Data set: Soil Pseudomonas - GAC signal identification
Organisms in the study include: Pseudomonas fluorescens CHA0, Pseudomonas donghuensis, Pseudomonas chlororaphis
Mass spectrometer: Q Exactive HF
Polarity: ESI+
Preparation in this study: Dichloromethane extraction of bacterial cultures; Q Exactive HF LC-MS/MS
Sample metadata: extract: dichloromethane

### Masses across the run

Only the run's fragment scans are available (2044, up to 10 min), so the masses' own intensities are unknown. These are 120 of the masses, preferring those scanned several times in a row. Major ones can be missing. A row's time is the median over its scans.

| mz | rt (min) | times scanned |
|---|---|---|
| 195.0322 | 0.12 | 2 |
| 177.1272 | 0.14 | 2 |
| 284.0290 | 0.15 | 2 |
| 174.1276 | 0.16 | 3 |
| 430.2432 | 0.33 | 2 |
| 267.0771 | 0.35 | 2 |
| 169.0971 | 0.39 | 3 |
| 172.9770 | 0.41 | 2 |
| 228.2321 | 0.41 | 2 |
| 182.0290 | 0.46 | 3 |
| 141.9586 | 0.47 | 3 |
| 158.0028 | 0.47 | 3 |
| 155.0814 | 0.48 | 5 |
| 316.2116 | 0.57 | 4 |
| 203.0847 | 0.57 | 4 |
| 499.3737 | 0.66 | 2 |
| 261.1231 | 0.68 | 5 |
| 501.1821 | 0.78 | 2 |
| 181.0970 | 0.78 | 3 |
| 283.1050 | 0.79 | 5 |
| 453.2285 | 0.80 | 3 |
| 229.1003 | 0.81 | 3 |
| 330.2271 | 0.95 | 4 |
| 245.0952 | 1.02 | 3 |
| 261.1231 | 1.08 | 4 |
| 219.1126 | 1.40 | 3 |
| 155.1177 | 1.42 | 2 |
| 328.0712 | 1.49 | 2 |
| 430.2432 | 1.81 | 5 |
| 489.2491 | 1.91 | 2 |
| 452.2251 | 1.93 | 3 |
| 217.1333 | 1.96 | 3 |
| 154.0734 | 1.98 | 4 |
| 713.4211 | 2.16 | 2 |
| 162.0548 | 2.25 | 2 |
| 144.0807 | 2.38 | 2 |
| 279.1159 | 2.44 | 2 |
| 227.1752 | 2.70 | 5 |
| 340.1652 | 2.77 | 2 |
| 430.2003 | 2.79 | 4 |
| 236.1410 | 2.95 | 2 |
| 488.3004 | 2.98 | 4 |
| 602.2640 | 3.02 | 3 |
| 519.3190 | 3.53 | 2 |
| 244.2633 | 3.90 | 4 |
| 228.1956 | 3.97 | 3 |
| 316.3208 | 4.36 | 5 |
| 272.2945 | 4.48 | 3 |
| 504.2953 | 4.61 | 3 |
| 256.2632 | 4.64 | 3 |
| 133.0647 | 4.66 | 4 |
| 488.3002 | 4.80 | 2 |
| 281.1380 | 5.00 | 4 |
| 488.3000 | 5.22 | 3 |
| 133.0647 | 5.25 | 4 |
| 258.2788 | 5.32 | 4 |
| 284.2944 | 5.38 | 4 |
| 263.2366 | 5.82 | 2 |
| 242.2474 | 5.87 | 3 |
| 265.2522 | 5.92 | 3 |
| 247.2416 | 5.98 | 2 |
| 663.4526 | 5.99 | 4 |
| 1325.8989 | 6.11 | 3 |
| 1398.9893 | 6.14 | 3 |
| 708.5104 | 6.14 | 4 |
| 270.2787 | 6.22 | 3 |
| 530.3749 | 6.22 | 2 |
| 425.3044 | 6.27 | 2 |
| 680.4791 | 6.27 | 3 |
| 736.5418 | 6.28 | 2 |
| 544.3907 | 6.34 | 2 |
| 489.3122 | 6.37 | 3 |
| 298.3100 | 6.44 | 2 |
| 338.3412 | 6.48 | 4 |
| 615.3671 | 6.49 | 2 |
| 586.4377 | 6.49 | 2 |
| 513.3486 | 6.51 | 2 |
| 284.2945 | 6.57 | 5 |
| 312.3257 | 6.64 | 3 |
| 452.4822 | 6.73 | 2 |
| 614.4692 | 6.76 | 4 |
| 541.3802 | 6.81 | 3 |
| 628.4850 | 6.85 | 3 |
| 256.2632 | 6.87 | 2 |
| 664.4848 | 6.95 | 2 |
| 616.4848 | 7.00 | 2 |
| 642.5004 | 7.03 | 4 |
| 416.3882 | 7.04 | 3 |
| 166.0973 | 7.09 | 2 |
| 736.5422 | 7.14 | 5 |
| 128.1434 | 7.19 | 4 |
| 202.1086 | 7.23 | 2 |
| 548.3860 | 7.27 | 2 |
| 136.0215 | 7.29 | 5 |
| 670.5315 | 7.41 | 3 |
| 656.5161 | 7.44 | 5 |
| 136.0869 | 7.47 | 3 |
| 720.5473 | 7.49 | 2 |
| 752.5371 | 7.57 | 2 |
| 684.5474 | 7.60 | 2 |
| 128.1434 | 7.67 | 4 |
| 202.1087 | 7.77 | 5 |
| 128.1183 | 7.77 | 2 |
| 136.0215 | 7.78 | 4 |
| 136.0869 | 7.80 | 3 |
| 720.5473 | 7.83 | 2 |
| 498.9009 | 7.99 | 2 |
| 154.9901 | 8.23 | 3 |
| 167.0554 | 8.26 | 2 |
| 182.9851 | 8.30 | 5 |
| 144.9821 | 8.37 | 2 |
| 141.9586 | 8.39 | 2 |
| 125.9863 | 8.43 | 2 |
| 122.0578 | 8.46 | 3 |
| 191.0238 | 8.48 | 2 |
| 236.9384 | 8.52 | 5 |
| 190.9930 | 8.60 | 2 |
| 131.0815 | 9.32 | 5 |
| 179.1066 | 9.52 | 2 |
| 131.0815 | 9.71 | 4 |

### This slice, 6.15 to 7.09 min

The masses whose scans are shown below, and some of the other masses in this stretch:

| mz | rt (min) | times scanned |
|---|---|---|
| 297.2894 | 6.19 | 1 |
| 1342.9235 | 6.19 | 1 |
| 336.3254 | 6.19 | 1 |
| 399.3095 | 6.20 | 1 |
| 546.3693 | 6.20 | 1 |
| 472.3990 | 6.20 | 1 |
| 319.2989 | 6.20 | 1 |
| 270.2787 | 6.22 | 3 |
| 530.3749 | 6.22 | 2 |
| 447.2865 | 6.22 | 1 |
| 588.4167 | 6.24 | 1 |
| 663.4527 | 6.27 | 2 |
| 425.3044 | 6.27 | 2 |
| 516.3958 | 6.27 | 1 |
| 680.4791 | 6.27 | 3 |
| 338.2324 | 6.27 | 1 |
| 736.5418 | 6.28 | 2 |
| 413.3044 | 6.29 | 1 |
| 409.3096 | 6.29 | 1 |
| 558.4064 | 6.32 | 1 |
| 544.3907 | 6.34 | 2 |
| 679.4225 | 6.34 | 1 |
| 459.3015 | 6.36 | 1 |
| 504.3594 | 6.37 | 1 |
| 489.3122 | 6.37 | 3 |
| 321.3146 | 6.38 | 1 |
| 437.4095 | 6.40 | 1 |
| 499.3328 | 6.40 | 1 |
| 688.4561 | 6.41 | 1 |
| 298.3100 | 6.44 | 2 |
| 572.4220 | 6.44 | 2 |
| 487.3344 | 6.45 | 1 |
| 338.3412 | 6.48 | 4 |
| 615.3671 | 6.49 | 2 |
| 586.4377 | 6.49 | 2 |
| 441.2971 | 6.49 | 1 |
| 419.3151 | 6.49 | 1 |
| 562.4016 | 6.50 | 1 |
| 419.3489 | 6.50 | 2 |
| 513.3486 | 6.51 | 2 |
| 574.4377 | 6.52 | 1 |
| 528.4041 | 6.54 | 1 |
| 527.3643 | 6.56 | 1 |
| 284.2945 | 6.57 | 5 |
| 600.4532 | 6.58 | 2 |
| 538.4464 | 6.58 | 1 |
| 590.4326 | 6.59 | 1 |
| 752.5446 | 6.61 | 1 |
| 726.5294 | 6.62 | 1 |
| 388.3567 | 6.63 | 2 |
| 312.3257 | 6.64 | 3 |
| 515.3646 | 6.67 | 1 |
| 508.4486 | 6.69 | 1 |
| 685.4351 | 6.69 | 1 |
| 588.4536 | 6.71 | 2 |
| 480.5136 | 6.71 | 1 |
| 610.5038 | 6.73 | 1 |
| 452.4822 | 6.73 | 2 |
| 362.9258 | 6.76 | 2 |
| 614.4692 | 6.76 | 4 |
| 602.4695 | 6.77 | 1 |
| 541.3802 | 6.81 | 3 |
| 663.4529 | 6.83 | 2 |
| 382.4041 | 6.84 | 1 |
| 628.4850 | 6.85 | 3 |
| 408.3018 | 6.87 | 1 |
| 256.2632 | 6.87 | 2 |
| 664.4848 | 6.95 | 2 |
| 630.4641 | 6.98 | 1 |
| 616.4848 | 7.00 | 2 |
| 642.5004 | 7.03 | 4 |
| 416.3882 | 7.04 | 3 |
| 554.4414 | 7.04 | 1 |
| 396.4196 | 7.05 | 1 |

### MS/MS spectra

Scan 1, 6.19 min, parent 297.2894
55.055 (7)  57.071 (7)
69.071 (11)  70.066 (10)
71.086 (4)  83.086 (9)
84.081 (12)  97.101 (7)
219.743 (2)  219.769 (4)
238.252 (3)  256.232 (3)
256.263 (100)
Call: Best ion formula, uncertain: C18H37N2O+.
Peak formulas, by exact mass:
- 55.055 = C4H7+
- 57.071 = C4H9+
- 69.071 = C5H9+
- 70.066 = C4H8N+
- 71.086 = C5H11+
- 83.086 = C6H11+
- 84.081 = C5H10N+
- 97.101 = C7H13+
- 256.263 = C16H34NO+ (loss of C2H3N)

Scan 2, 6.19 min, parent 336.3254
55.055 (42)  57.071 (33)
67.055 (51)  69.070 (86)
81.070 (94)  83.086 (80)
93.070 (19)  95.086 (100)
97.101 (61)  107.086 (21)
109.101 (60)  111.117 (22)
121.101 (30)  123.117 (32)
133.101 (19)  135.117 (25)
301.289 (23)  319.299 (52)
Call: A weak lead: FA 22:2 amide, C22H41NO, [M+H]+.
Peak formulas, by exact mass:
- 55.055 = C4H7+
- 57.071 = C4H9+
- 67.055 = C5H7+
- 69.070 = C5H9+
- 81.070 = C6H9+
- 83.086 = C6H11+
- 93.070 = C7H9+
- 95.086 = C7H11+
- 97.101 = C7H13+
- 107.086 = C8H11+
- 109.101 = C8H13+
- 111.117 = C8H15+
- 121.101 = C9H13+
- 123.117 = C9H15+
- 133.101 = C10H13+
- 135.117 = C10H15+
- 301.289 = C22H37+ (loss of H2O + NH3)

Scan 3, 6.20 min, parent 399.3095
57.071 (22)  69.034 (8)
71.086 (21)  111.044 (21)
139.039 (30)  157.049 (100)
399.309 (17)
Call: Ion C23H43O5+, likely [M+H]+ of C23H42O5; structure open. Likely class: Fatty Acyls.
Peak formulas, by exact mass:
- 57.071 = C4H9+
- 69.034 = C4H5O+
- 71.086 = C5H11+
- 111.044 = C6H7O2+
- 139.039 = C7H7O3+
- 157.049 = C7H9O4+
- 399.309 = precursor

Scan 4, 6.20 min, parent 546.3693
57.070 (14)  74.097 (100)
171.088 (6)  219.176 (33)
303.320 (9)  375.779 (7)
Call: Small ions: 171.088 C6H11N4O2+, 74.097 C4H12N+, 57.070 C4H9+. No confident formula. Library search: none.

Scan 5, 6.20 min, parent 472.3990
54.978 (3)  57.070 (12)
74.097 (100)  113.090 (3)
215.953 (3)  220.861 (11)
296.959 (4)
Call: Best ion formula, uncertain: C27H54NO5+.
Peak formulas, by exact mass:
- 57.070 = C4H9+
- 74.097 = C4H12N+

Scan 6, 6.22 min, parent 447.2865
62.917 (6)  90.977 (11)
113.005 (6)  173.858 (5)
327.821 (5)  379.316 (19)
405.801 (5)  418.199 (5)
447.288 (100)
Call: Ion formula C28H40NaO3+; adduct and structure open. Another ion of the same compound would help confirm this.

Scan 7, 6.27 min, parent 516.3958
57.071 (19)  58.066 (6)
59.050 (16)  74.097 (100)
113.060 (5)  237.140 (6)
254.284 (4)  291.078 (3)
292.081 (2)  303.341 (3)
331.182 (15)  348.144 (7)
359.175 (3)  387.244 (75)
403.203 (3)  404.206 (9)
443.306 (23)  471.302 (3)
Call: Small ions: 74.097 C4H12N+. Candidate ion formulas, none certain: C32H55NO2P+, score 0.15. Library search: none.

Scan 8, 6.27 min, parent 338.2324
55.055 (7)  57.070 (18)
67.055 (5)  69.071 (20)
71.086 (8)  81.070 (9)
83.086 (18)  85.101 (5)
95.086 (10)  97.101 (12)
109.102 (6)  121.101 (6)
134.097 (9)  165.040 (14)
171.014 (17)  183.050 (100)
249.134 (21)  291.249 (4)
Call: Small ions: 134.097 C9H12N+, 121.101 C9H13+, 109.102 C8H13+, 97.101 C7H13+, 95.086 C7H11+, 83.086 C6H11+, 81.070 C6H9+, 71.086 C5H11+. No confident formula. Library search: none.

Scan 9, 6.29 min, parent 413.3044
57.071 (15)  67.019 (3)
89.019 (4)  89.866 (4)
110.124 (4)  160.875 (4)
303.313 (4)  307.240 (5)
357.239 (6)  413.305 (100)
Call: Best ion formula, uncertain: C27H41O3+.

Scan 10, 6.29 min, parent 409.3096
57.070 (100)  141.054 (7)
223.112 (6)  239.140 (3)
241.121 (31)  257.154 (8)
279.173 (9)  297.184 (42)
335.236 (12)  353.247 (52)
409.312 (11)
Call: Ion C28H41O2+, likely [M+H]+ of C28H40O2; structure open.
Chance of each structure for C28H40O2 [M+H]+:
- CC(C)(C)C1=CC(=C2C=C(C(C)(C)C)C(=O)C(C(C)(C)C)=C2)C=C(C(C)(C)C)C1=O, p=0.34
- CC(C)(C)C1=CC(=C2C=C(C(C)(C)C)C=C(C(C)(C)C)C2=O)C(=O)C(C(C)(C)C)=C1, p=0.10
- CCC(C)C1=CC(=C2C=C(C(C)CC)C(=O)C(C(C)CC)=C2)C=C(C(C)CC)C1=O, p=0.06
- CC(C)(C)C1=CC(=O)C=C(C(C)(C)C)C1=C1C(C(C)(C)C)=CC(=O)C=C1C(C)(C)C, p=0.03
- other, p=0.47
Peak formulas, by exact mass:
- 57.070 = C4H9+
- 223.112 = C16H15O+
- 257.154 = C17H21O2+
- 297.184 = C20H25O2+
- 335.236 = C24H31O+ (loss of C4H10O)
- 353.247 = C24H33O2+ (loss of C4H8)
- 409.312 = precursor

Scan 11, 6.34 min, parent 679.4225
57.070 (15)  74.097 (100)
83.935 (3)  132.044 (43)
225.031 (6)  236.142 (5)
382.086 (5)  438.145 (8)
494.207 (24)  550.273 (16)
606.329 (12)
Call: Small ions: 132.044 C8H6NO+, 74.097 C4H12N+. No confident formula. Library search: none.

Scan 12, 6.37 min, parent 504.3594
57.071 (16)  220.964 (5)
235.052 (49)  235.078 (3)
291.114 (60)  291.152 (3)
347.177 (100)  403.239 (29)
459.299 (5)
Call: Best ion formula, uncertain: C30H51NO3P+. Another ion of the same compound would help confirm this.
Peak formulas, by exact mass:
- 57.071 = C4H9+
- 235.052 = C12H12O3P+
- 291.114 = C16H20O3P+
- 347.177 = C20H28O3P+
- 403.239 = C24H36O3P+

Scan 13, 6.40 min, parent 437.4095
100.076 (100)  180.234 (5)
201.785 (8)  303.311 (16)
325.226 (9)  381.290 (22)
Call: Small ions: 100.076 C5H10NO+. Candidate ion formulas, none certain: C27H53N2O2+, score 0.21. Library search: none.

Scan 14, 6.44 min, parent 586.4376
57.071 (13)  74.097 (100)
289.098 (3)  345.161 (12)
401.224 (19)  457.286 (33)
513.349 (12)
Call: Small ions: 74.097 C4H12N+. Candidate ion formulas, none certain: C36H61NO3P+, score 0.17. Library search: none.

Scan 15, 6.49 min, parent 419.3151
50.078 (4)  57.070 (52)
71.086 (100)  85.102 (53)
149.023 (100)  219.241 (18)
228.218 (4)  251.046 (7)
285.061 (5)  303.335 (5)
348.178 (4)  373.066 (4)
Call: Ion C26H43O4+, likely [M+H]+ of C26H42O4; structure open. Likely class: Benzene and substituted derivatives.
Peak formulas, by exact mass:
- 57.070 = C4H9+
- 71.086 = C5H11+
- 85.102 = C6H13+
- 149.023 = C8H5O3+

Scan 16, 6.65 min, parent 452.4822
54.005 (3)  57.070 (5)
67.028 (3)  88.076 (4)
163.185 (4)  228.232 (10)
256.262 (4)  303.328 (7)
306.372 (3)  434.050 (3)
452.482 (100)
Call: Ion C30H62NO+, likely [M+H]+ of C30H61NO; structure open.

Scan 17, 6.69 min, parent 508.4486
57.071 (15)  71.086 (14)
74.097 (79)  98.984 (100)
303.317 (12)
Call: Candidate ion formulas, none certain: C28H63NO4P+, score 0.72. If C28H63NO4P+: assigned product ions: 98.984 H4O4P+, 74.097 C4H12N+, 71.086 C5H11+, 57.071 C4H9+. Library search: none.

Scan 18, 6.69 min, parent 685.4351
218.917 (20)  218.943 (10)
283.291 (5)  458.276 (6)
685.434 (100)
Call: Ion formula C42H63NaO4P+; adduct and structure open. Another ion of the same compound would help confirm this.

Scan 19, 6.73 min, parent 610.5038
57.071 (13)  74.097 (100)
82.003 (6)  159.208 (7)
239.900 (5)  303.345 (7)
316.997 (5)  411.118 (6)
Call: Best ion formula, uncertain: C36H68NO6+.
Peak formulas, by exact mass:
- 57.071 = C4H9+
- 74.097 = C4H12N+

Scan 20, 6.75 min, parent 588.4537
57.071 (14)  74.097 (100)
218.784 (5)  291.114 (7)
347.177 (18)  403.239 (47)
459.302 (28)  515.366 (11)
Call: Small ions: 74.097 C4H12N+. Candidate ion formulas, none certain: C36H63NO3P+, score 0.17. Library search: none.

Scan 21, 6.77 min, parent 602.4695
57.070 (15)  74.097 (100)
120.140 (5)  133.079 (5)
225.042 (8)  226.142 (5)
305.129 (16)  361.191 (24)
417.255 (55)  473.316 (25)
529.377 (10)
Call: Small ions: 74.097 C4H12N+, 57.070 C4H9+. No confident formula. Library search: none.

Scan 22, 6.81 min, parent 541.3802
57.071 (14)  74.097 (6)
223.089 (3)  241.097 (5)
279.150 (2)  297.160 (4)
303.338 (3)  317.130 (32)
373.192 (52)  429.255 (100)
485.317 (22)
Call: Best ion formula, uncertain: C34H54O3P+. Likely class: Benzene and substituted derivatives.
Peak formulas, by exact mass:
- 57.071 = C4H9+
- 317.130 = C18H22O3P+
- 373.192 = C22H30O3P+
- 429.255 = C26H38O3P+

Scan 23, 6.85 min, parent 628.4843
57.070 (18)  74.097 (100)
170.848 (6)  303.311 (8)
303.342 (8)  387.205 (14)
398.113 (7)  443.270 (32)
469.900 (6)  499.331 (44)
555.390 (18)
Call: Small ions: 74.097 C4H12N+, 57.070 C4H9+. No confident formula. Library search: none.

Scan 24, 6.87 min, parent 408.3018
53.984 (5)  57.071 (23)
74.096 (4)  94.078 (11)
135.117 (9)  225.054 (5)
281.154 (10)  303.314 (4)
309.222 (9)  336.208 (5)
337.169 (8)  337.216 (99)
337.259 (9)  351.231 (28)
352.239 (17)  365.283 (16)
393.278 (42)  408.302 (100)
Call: Losses from the precursor: C4H8 to 352.239. Small ions: 135.117 C10H15+. No confident formula. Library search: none.

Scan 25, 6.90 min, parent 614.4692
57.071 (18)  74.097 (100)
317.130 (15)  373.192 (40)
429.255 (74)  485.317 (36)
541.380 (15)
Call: Small ions: 74.097 C4H12N+. Candidate ion formulas, none certain: C38H65NO3P+, score 0.21. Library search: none.

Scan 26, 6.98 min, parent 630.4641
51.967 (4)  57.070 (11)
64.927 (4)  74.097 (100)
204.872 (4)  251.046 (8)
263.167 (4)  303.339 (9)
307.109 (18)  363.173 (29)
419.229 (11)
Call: Small ions: 74.097 C4H12N+, 57.070 C4H9+. Candidate ion formulas, none certain: C38H65NO4P+, score 0.30. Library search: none.

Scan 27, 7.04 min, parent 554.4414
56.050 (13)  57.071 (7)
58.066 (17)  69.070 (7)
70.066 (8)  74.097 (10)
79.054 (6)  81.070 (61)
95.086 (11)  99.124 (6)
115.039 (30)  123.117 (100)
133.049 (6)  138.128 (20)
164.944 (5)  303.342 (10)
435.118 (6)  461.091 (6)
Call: Best ion formula, uncertain: C32H60NO6+.
Peak formulas, by exact mass:
- 56.050 = C3H6N+
- 57.071 = C4H9+
- 58.066 = C3H8N+
- 69.070 = C5H9+
- 70.066 = C4H8N+
- 74.097 = C4H12N+
- 79.054 = C6H7+
- 81.070 = C6H9+
- 95.086 = C7H11+
- 115.039 = C5H7O3+
- 123.117 = C9H15+
- 133.049 = C5H9O4+
- 138.128 = C9H16N+

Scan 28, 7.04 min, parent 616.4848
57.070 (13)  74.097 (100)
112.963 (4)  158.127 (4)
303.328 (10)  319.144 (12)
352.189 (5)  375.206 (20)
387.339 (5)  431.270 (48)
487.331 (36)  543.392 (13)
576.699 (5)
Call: Small ions: 74.097 C4H12N+, 57.070 C4H9+. No confident formula. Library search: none.

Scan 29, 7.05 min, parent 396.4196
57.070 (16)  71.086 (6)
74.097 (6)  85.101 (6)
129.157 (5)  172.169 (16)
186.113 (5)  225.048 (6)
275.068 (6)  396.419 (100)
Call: Ion formula C26H54NO+; adduct and structure open. A better scan would help confirm this.

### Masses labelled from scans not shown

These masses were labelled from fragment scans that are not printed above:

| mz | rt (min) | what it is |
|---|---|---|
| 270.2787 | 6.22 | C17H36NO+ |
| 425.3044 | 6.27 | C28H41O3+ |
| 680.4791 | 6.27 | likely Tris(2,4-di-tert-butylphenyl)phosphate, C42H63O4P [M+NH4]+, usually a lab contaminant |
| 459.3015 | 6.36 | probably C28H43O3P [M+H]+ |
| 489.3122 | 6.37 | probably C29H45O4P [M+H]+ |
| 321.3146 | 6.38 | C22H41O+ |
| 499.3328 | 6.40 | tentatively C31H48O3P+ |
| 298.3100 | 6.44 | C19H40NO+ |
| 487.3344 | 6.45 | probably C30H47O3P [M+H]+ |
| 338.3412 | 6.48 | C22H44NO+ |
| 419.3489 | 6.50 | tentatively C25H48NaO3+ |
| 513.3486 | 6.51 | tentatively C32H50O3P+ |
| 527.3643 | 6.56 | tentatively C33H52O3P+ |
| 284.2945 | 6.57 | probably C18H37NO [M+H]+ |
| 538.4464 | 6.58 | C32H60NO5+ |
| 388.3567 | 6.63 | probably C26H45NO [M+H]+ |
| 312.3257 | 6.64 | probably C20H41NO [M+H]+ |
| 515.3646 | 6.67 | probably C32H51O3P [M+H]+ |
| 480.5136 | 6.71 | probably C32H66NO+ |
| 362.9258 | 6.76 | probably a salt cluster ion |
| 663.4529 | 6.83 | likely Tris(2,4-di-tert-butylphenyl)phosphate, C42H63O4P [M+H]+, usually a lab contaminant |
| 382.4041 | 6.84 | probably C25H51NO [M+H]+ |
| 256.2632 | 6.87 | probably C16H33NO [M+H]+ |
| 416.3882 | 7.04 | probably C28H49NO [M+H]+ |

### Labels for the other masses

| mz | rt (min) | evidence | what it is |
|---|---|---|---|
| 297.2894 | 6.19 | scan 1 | tentatively C18H37N2O+ |
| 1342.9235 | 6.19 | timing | probably [2M+NH4]+ of the molecule that gives 680.4791 (likely Tris(2,4-di-tert-butylphenyl)phosphate), usually a lab contaminant |
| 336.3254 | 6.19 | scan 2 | tentatively FA 22:2 amide, C22H41NO [M+H]+, usually a lab contaminant |
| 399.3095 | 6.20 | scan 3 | probably C23H42O5 [M+H]+ |
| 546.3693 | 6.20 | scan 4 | not assigned |
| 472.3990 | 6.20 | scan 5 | tentatively C27H54NO5+ |
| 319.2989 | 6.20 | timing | probably [M+H-NH3]+ of the molecule that gives 336.3254 (tentatively FA 22:2 amide), usually a lab contaminant |
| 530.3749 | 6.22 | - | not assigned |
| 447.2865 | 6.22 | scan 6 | probably C28H40NaO3+ |
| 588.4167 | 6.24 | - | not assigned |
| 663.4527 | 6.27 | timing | probably [M+H]+ of the molecule that gives 680.4791 (likely Tris(2,4-di-tert-butylphenyl)phosphate), usually a lab contaminant |
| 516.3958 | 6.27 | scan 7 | not assigned |
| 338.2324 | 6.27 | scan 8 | not assigned |
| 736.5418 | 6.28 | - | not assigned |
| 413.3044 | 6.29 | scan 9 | tentatively C27H41O3+ |
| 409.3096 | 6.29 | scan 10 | probably C28H40O2 [M+H]+ |
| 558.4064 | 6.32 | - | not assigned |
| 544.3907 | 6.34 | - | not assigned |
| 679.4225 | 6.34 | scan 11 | not assigned |
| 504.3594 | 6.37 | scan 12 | tentatively C30H51NO3P+ |
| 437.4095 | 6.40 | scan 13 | not assigned |
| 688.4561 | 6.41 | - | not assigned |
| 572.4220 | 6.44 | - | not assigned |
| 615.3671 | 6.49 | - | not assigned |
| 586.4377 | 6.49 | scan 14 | not assigned |
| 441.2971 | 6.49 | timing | probably [M+Na]+ of the molecule that gives 419.3151 (C26H42O4) |
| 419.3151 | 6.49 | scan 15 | probably C26H42O4 [M+H]+ |
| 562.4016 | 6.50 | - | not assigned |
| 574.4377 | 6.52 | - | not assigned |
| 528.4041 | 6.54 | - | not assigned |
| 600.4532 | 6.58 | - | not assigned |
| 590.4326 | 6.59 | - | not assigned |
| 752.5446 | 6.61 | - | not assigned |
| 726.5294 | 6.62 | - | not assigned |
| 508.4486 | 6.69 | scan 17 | not assigned |
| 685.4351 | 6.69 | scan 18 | probably C42H63NaO4P+ |
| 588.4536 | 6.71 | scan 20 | not assigned |
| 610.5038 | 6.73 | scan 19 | tentatively C36H68NO6+ |
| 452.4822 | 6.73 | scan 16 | probably C30H61NO [M+H]+ |
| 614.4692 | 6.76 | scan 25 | not assigned |
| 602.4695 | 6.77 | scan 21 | not assigned |
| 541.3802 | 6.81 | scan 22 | tentatively C34H54O3P+ |
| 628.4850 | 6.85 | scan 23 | not assigned |
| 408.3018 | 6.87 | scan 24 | not assigned |
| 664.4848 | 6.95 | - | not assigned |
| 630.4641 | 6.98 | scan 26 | not assigned |
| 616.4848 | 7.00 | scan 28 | not assigned |
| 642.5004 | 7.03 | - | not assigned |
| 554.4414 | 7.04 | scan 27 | tentatively C32H60NO6+ |
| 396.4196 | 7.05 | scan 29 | probably C26H54NO+ |

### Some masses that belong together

- At 6.19 min, 2 masses probably come from one molecule, tentatively FA 22:2 amide (C22H41NO), usually a lab contaminant: 336.3254 [M+H]+ and 319.2989 [M+H-NH3]+.
- At 6.27 min, 3 masses probably come from one molecule, likely Tris(2,4-di-tert-butylphenyl)phosphate (C42H63O4P), usually a lab contaminant: 680.4791 [M+NH4]+, 663.4527 [M+H]+ and 1342.9235 [2M+NH4]+.
- At 6.49 min, 2 masses probably come from one molecule, C26H42O4: 419.3151 [M+H]+ and 441.2971 [M+Na]+.